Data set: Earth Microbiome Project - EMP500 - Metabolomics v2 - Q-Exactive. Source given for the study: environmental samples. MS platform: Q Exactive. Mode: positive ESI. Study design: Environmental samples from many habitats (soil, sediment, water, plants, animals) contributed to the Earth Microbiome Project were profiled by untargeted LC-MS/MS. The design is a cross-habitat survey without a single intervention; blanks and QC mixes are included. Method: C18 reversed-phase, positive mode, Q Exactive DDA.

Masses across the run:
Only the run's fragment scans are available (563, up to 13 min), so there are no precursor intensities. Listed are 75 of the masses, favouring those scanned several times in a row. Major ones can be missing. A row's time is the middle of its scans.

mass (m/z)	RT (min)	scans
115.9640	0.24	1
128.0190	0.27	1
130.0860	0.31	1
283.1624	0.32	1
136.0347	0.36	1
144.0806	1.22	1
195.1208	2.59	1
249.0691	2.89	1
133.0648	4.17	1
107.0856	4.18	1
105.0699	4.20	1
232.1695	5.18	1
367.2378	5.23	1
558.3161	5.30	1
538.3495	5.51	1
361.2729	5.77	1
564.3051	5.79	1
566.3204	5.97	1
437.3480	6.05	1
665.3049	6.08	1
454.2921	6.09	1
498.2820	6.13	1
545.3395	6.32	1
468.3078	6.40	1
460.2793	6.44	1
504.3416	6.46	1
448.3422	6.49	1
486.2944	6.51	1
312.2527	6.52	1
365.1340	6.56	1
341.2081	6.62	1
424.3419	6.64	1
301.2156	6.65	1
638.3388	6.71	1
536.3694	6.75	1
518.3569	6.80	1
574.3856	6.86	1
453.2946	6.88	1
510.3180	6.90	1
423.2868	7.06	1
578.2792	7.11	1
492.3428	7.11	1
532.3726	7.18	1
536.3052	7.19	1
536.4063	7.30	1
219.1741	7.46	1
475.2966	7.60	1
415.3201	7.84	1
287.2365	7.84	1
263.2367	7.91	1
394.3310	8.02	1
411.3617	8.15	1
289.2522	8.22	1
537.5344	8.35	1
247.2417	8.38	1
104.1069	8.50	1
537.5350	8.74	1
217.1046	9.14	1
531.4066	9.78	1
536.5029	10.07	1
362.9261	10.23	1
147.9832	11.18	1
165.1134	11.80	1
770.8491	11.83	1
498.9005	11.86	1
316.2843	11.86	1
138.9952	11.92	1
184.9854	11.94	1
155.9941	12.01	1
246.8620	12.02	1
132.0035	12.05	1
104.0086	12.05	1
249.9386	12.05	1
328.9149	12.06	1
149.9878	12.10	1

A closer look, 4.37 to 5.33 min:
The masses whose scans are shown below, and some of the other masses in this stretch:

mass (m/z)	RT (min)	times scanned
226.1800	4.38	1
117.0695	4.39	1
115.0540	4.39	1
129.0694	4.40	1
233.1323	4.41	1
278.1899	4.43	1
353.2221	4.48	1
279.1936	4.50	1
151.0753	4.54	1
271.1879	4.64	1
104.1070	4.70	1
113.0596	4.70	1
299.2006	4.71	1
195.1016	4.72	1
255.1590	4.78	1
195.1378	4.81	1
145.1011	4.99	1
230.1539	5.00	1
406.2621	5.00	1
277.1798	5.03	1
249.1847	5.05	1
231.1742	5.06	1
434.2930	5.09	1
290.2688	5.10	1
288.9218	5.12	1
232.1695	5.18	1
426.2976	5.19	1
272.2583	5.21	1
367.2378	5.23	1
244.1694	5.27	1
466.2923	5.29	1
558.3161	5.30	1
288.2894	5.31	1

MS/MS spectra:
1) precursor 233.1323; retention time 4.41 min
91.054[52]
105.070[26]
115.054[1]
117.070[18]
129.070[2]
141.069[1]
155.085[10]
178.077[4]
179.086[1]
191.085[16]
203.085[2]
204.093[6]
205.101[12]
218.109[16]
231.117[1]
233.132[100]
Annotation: Ion formula C18H17+; adduct and structure open. Confidence 1.00.
Annotated peaks: 233.132: C18H17+ precursor; 218.109: C17H14+•; 205.101: C16H13+ (loss of C2H4); 204.093: C16H12+•; 203.085: C16H11+ (loss of C2H6); 191.085: C15H11+ (loss of C3H6); 155.085: C12H11+ (loss of C6H6); 129.070: C10H9+ (loss of C8H8); 117.070: C9H9+ (loss of C9H8); 105.070: C8H9+ (loss of C10H8); 91.054: C7H7+ (loss of C11H10)

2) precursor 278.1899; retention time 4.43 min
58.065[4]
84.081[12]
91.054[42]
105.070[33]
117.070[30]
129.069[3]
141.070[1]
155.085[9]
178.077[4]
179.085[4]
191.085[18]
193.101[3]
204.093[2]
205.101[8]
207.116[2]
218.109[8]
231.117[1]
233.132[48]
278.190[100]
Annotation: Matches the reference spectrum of Amitriptyline. Formula C20H23N, ion [M+H]+, structure CN(C)CCC=C1c2ccccc2CCc2ccccc21. Class: Dibenzocycloheptenes.
Annotated peaks: 278.190: C20H24N+ precursor; 233.132: C18H17+ (loss of C2H7N); 218.109: C17H14+•; 207.116: C16H15+ (loss of C4H9N); 205.101: C16H13+ (loss of C4H11N); 193.101: C15H13+ (loss of C5H11N); 191.085: C15H11+ (loss of C5H13N); 179.085: C14H11+ (loss of C6H13N); 155.085: C12H11+ (loss of C8H13N); 141.070: C11H9+ (loss of C9H15N); 129.069: C10H9+ (loss of C10H15N); 117.070: C9H9+ (loss of C11H15N); 105.070: C8H9+ (loss of C12H15N); 91.054: C7H7+ benzyl/tropylium; 84.081: C5H10N+ (loss of C15H14); 58.065: C3H8N+ dimethyliminium

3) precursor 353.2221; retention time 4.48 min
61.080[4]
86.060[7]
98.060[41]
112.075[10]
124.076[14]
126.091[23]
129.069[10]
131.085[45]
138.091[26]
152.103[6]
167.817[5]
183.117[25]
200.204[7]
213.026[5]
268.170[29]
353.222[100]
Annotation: Ion formula C22H29N2O2+; adduct and structure open. Confidence 0.99.
Annotated peaks: 353.222: C22H29N2O2+ precursor; 268.170: C18H22NO+ (loss of C4H7NO); 183.117: C14H15+ (loss of C8H14N2O2); 138.091: C8H12NO+; 131.085: C10H11+; 129.069: C10H9+; 126.091: C7H12NO+; 124.076: C7H10NO+; 112.075: C6H10NO+; 98.060: C5H8NO+; 86.060: C4H8NO+

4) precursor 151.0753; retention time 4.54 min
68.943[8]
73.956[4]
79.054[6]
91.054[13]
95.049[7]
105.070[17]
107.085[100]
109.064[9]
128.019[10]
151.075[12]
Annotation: Likely formula C9H10O2 ([M+H]+, ion C9H11O2+). Confidence 0.97. Likely class: Benzene and substituted derivatives.
Chance of each structure for C9H10O2 [M+H]+: 3,4-Dimethylbenzoic acid, Cc1ccc(C(=O)O)cc1C: 23%; Hydrocinnamic acid, O=C(O)CCc1ccccc1: 9%; 3,5-dimethylbenzoic acid, Cc1cc(C)cc(C(=O)O)c1: 8%; 2,3-dimethylbenzoic acid, Cc1cccc(C(=O)O)c1C: 7%; 2,4-dimethylbenzoic acid, Cc1ccc(C(=O)O)c(C)c1: 5%; not listed: 48%
Annotated peaks: 151.075: C9H11O2+ precursor; 109.064: C7H9O+ (loss of C2H2O); 107.085: C8H11+ (loss of CO2); 105.070: C8H9+ (loss of CH2O2); 95.049: C6H7O+ (loss of C3H4O); 91.054: C7H7+ (loss of C2H4O2); 79.054: C6H7+ (loss of C3H4O2)

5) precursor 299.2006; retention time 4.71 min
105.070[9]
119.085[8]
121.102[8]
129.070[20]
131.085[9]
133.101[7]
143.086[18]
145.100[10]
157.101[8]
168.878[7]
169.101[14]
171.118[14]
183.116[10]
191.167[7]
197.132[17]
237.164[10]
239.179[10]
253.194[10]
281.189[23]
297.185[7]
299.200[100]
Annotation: Ion formula C20H27O2+; adduct and structure open. Confidence 1.00.
Annotated peaks: 299.200: C20H27O2+ precursor; 281.189: C20H25O+ (loss of H2O); 253.194: C19H25+ (loss of CH2O2); 239.179: C18H23+ (loss of C2H4O2); 237.164: C18H21+ (loss of C2H6O2); 197.132: C15H17+ (loss of C5H10O2); 183.116: C14H15+ (loss of C6H12O2); 171.118: C13H15+ (loss of C7H12O2); 169.101: C13H13+ (loss of C7H14O2); 157.101: C12H13+ (loss of C8H14O2); 145.100: C11H13+ (loss of C9H14O2); 143.086: C11H11+ (loss of C9H16O2); 133.101: C10H13+ (loss of C10H14O2); 131.085: C10H11+ (loss of C10H16O2); 129.070: C10H9+ (loss of C10H18O2); 121.102: C9H13+ (loss of C11H14O2); 119.085: C9H11+ (loss of C11H16O2); 105.070: C8H9+ (loss of C12H18O2)

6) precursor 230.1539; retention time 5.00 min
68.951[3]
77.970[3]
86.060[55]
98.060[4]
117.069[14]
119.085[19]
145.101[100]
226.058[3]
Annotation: Ion formula C15H20NO+; adduct and structure open. Confidence 0.99.
Annotated peaks: 145.101: C11H13+ (loss of C4H7NO); 119.085: C9H11+ (loss of C6H9NO); 117.069: C9H9+ (loss of C6H11NO); 86.060: C4H8NO+ (loss of C11H12)

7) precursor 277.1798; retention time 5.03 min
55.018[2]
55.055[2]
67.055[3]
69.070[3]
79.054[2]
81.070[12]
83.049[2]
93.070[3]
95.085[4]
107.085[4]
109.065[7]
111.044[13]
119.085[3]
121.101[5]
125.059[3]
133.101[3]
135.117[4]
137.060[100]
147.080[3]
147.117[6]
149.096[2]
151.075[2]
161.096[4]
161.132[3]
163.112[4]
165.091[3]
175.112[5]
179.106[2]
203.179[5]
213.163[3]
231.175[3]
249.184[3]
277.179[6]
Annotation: Ion formula C17H25O3+; adduct and structure open. Confidence 1.00.
Annotated peaks: 277.179: C17H25O3+ precursor; 203.179: C15H23+ (loss of C2H2O3); 175.112: C12H15O+ (loss of C5H10O2); 147.117: C11H15+ (loss of C6H10O3); 137.060: C8H9O2+ (loss of C9H16O); 135.117: C10H15+ (loss of C7H10O3); 121.101: C9H13+ (loss of C8H12O3); 111.044: C6H7O2+ (loss of C11H18O); 109.065: C7H9O+ (loss of C10H16O2); 107.085: C8H11+ (loss of C9H14O3); 95.085: C7H11+ (loss of C10H14O3); 81.070: C6H9+ (loss of C11H16O3)

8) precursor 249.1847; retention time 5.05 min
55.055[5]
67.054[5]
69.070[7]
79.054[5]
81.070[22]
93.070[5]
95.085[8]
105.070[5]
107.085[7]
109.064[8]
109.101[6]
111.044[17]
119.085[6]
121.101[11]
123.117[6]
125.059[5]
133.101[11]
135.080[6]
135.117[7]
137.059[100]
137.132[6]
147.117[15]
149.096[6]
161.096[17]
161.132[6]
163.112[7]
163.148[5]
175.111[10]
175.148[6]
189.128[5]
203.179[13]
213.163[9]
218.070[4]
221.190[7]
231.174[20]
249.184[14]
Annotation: Ion formula C16H25O2+; adduct and structure open. Confidence 0.99.
Annotated peaks: 249.184: C16H25O2+ precursor; 231.174: C16H23O+ (loss of H2O); 221.190: C15H25O+ (loss of CO); 213.163: C16H21+ (loss of 2 H2O); 203.179: C15H23+ (loss of CH2O2); 189.128: C13H17O+ (loss of C3H8O); 175.148: C13H19+ (loss of C3H6O2); 175.111: C12H15O+ (loss of C4H10O); 163.148: C12H19+ (loss of C4H6O2); 163.112: C11H15O+ (loss of C5H10O); 161.132: C12H17+ (loss of C4H8O2); 161.096: C11H13O+ (loss of C5H12O); 149.096: C10H13O+ (loss of C6H12O); 147.117: C11H15+ (loss of C5H10O2); 137.132: C10H17+ (loss of C6H8O2); 137.059: C8H9O2+ (loss of C8H16); 135.117: C10H15+ (loss of C6H10O2); 135.080: C9H11O+ (loss of C7H14O); 133.101: C10H13+ (loss of C6H12O2); 125.059: C7H9O2+ (loss of C9H16); 123.117: C9H15+ (loss of C7H10O2); 121.101: C9H13+ (loss of C7H12O2); 119.085: C9H11+ (loss of C7H14O2); 111.044: C6H7O2+ (loss of C10H18); 109.101: C8H13+ (loss of C8H12O2); 109.064: C7H9O+ (loss of C9H16O); 107.085: C8H11+ (loss of C8H14O2); 105.070: C8H9+ (loss of C8H16O2); 95.085: C7H11+ (loss of C9H14O2); 93.070: C7H9+ (loss of C9H16O2); 81.070: C6H9+ (loss of C10H16O2); 79.054: C6H7+ (loss of C10H18O2); 69.070: C5H9+ (loss of C11H16O2); 67.054: C5H7+ (loss of C11H18O2); 55.055: C4H7+ (loss of C12H18O2)

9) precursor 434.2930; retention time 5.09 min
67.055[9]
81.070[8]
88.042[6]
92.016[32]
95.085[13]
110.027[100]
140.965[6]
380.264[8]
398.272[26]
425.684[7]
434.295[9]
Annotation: Ion formula C22H44NO5S+; adduct and structure open. Confidence 0.97.
Annotated peaks: 434.295: C22H44NO5S+ precursor; 398.272: C22H40NO3S+ (loss of 2 H2O); 110.027: C2H8NO2S+; 95.085: C7H11+; 92.016: C2H6NOS+; 81.070: C6H9+; 67.055: C5H7+

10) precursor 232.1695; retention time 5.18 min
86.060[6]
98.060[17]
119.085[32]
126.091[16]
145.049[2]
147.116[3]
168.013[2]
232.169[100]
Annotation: Likely formula C15H21NO ([M+H]+, ion C15H22NO+). Confidence 0.97. Likely class: Benzene and substituted derivatives.
Annotated peaks: 232.169: C15H22NO+ precursor; 147.116: C11H15+ (loss of C4H7NO); 126.091: C7H12NO+ (loss of C8H10); 119.085: C9H11+ (loss of C6H11NO); 98.060: C5H8NO+ (loss of C10H14); 86.060: C4H8NO+ (loss of C11H14)

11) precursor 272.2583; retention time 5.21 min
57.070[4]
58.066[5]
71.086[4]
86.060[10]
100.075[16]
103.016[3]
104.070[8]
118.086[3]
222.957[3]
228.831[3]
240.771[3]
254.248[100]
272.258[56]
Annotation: Likely formula C16H33NO2 ([M+H]+, ion C16H34NO2+). Confidence 0.79.
Chance of each structure for C16H33NO2 [M+H]+: CCCCCCCCCCCCN1CCOC(O)C1 (in silico): 11%; not listed: 89%
Annotated peaks: 272.258: C16H34NO2+ precursor; 254.248: C16H32NO+ (loss of H2O); 104.070: C4H10NO2+ (loss of C12H24); 100.075: C5H10NO+ (loss of C11H24O); 86.060: C4H8NO+ (loss of C12H26O); 58.066: C3H8N+; 57.070: C4H9+

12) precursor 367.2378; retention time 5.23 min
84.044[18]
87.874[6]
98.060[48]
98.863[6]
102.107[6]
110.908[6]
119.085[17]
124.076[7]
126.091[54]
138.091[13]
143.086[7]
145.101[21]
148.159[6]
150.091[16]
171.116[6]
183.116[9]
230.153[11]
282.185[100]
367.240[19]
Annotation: Tentative composition C23H31N2O2+. Confidence 0.66.
Annotated peaks: 367.240: C23H31N2O2+ precursor; 282.185: C19H24NO+ (loss of C4H7NO); 230.153: C15H20NO+ (loss of C8H11NO); 183.116: C14H15+ (loss of C9H16N2O2); 171.116: C13H15+ (loss of C10H16N2O2); 150.091: C9H12NO+; 145.101: C11H13+; 143.086: C11H11+; 138.091: C8H12NO+; 126.091: C7H12NO+; 124.076: C7H10NO+; 119.085: C9H11+; 98.060: C5H8NO+; 84.044: C4H6NO+

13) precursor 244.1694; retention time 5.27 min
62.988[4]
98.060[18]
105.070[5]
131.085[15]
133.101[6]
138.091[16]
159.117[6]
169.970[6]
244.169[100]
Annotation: Tentative composition C16H22NO+. Confidence 0.88.
Annotated peaks: 244.169: C16H22NO+ precursor; 159.117: C12H15+ (loss of C4H7NO); 138.091: C8H12NO+ (loss of C8H10); 133.101: C10H13+ (loss of C6H9NO); 131.085: C10H11+ (loss of C6H11NO); 105.070: C8H9+ (loss of C8H13NO); 98.060: C5H8NO+ (loss of C11H14)

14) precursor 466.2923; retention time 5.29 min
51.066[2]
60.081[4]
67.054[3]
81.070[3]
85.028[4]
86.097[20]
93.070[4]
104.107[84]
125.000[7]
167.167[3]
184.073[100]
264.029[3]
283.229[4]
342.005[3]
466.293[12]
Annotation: Lipid: LPC 14:1 (C22H44NO7P, [M+H]+).
Annotated peaks: 466.293: C22H45NO7P+ precursor; 184.073: C5H15NO4P+; 125.000: C2H6O4P+; 104.107: C5H14NO+; 86.097: C5H12N+; 60.081: C3H10N+

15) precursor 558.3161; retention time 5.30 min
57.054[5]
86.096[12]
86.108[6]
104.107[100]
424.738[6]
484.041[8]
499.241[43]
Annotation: Likely formula C26H50NO8P ([M+Na]+, ion C26H50NNaO8P+). Confidence 0.95. Likely class: Glycerophospholipids.
Annotated peaks: 104.107: C5H14NO+; 86.096: C5H12N+

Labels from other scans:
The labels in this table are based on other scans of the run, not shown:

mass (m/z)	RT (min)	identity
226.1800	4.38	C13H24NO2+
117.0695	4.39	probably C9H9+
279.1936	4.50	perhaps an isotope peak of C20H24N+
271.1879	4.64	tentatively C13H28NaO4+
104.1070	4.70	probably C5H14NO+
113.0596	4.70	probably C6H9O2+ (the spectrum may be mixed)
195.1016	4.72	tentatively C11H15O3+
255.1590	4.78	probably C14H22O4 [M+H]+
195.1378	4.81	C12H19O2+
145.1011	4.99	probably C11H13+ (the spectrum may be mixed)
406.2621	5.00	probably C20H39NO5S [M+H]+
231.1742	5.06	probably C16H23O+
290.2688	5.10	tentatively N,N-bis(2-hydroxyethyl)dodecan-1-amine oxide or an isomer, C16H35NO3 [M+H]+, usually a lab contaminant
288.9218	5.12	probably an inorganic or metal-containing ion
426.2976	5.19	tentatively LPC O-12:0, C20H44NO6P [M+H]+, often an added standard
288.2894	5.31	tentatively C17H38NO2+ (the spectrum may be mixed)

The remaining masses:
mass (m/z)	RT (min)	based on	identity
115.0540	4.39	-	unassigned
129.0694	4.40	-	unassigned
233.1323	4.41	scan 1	C18H17+
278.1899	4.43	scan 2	putatively Amitriptyline, C20H23N [M+H]+
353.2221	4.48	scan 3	C22H29N2O2+
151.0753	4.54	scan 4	probably C9H10O2 [M+H]+
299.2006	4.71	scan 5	C20H27O2+
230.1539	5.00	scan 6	C15H20NO+
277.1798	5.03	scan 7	C17H25O3+
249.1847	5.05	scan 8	C16H25O2+
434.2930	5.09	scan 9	C22H44NO5S+
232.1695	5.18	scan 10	probably C15H21NO [M+H]+
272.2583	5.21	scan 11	probably C16H33NO2 [M+H]+
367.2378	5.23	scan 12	tentatively C23H31N2O2+
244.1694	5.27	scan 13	tentatively C16H22NO+
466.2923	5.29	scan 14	LPC 14:1, C22H44NO7P [M+H]+
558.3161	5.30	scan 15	probably C26H50NO8P [M+Na]+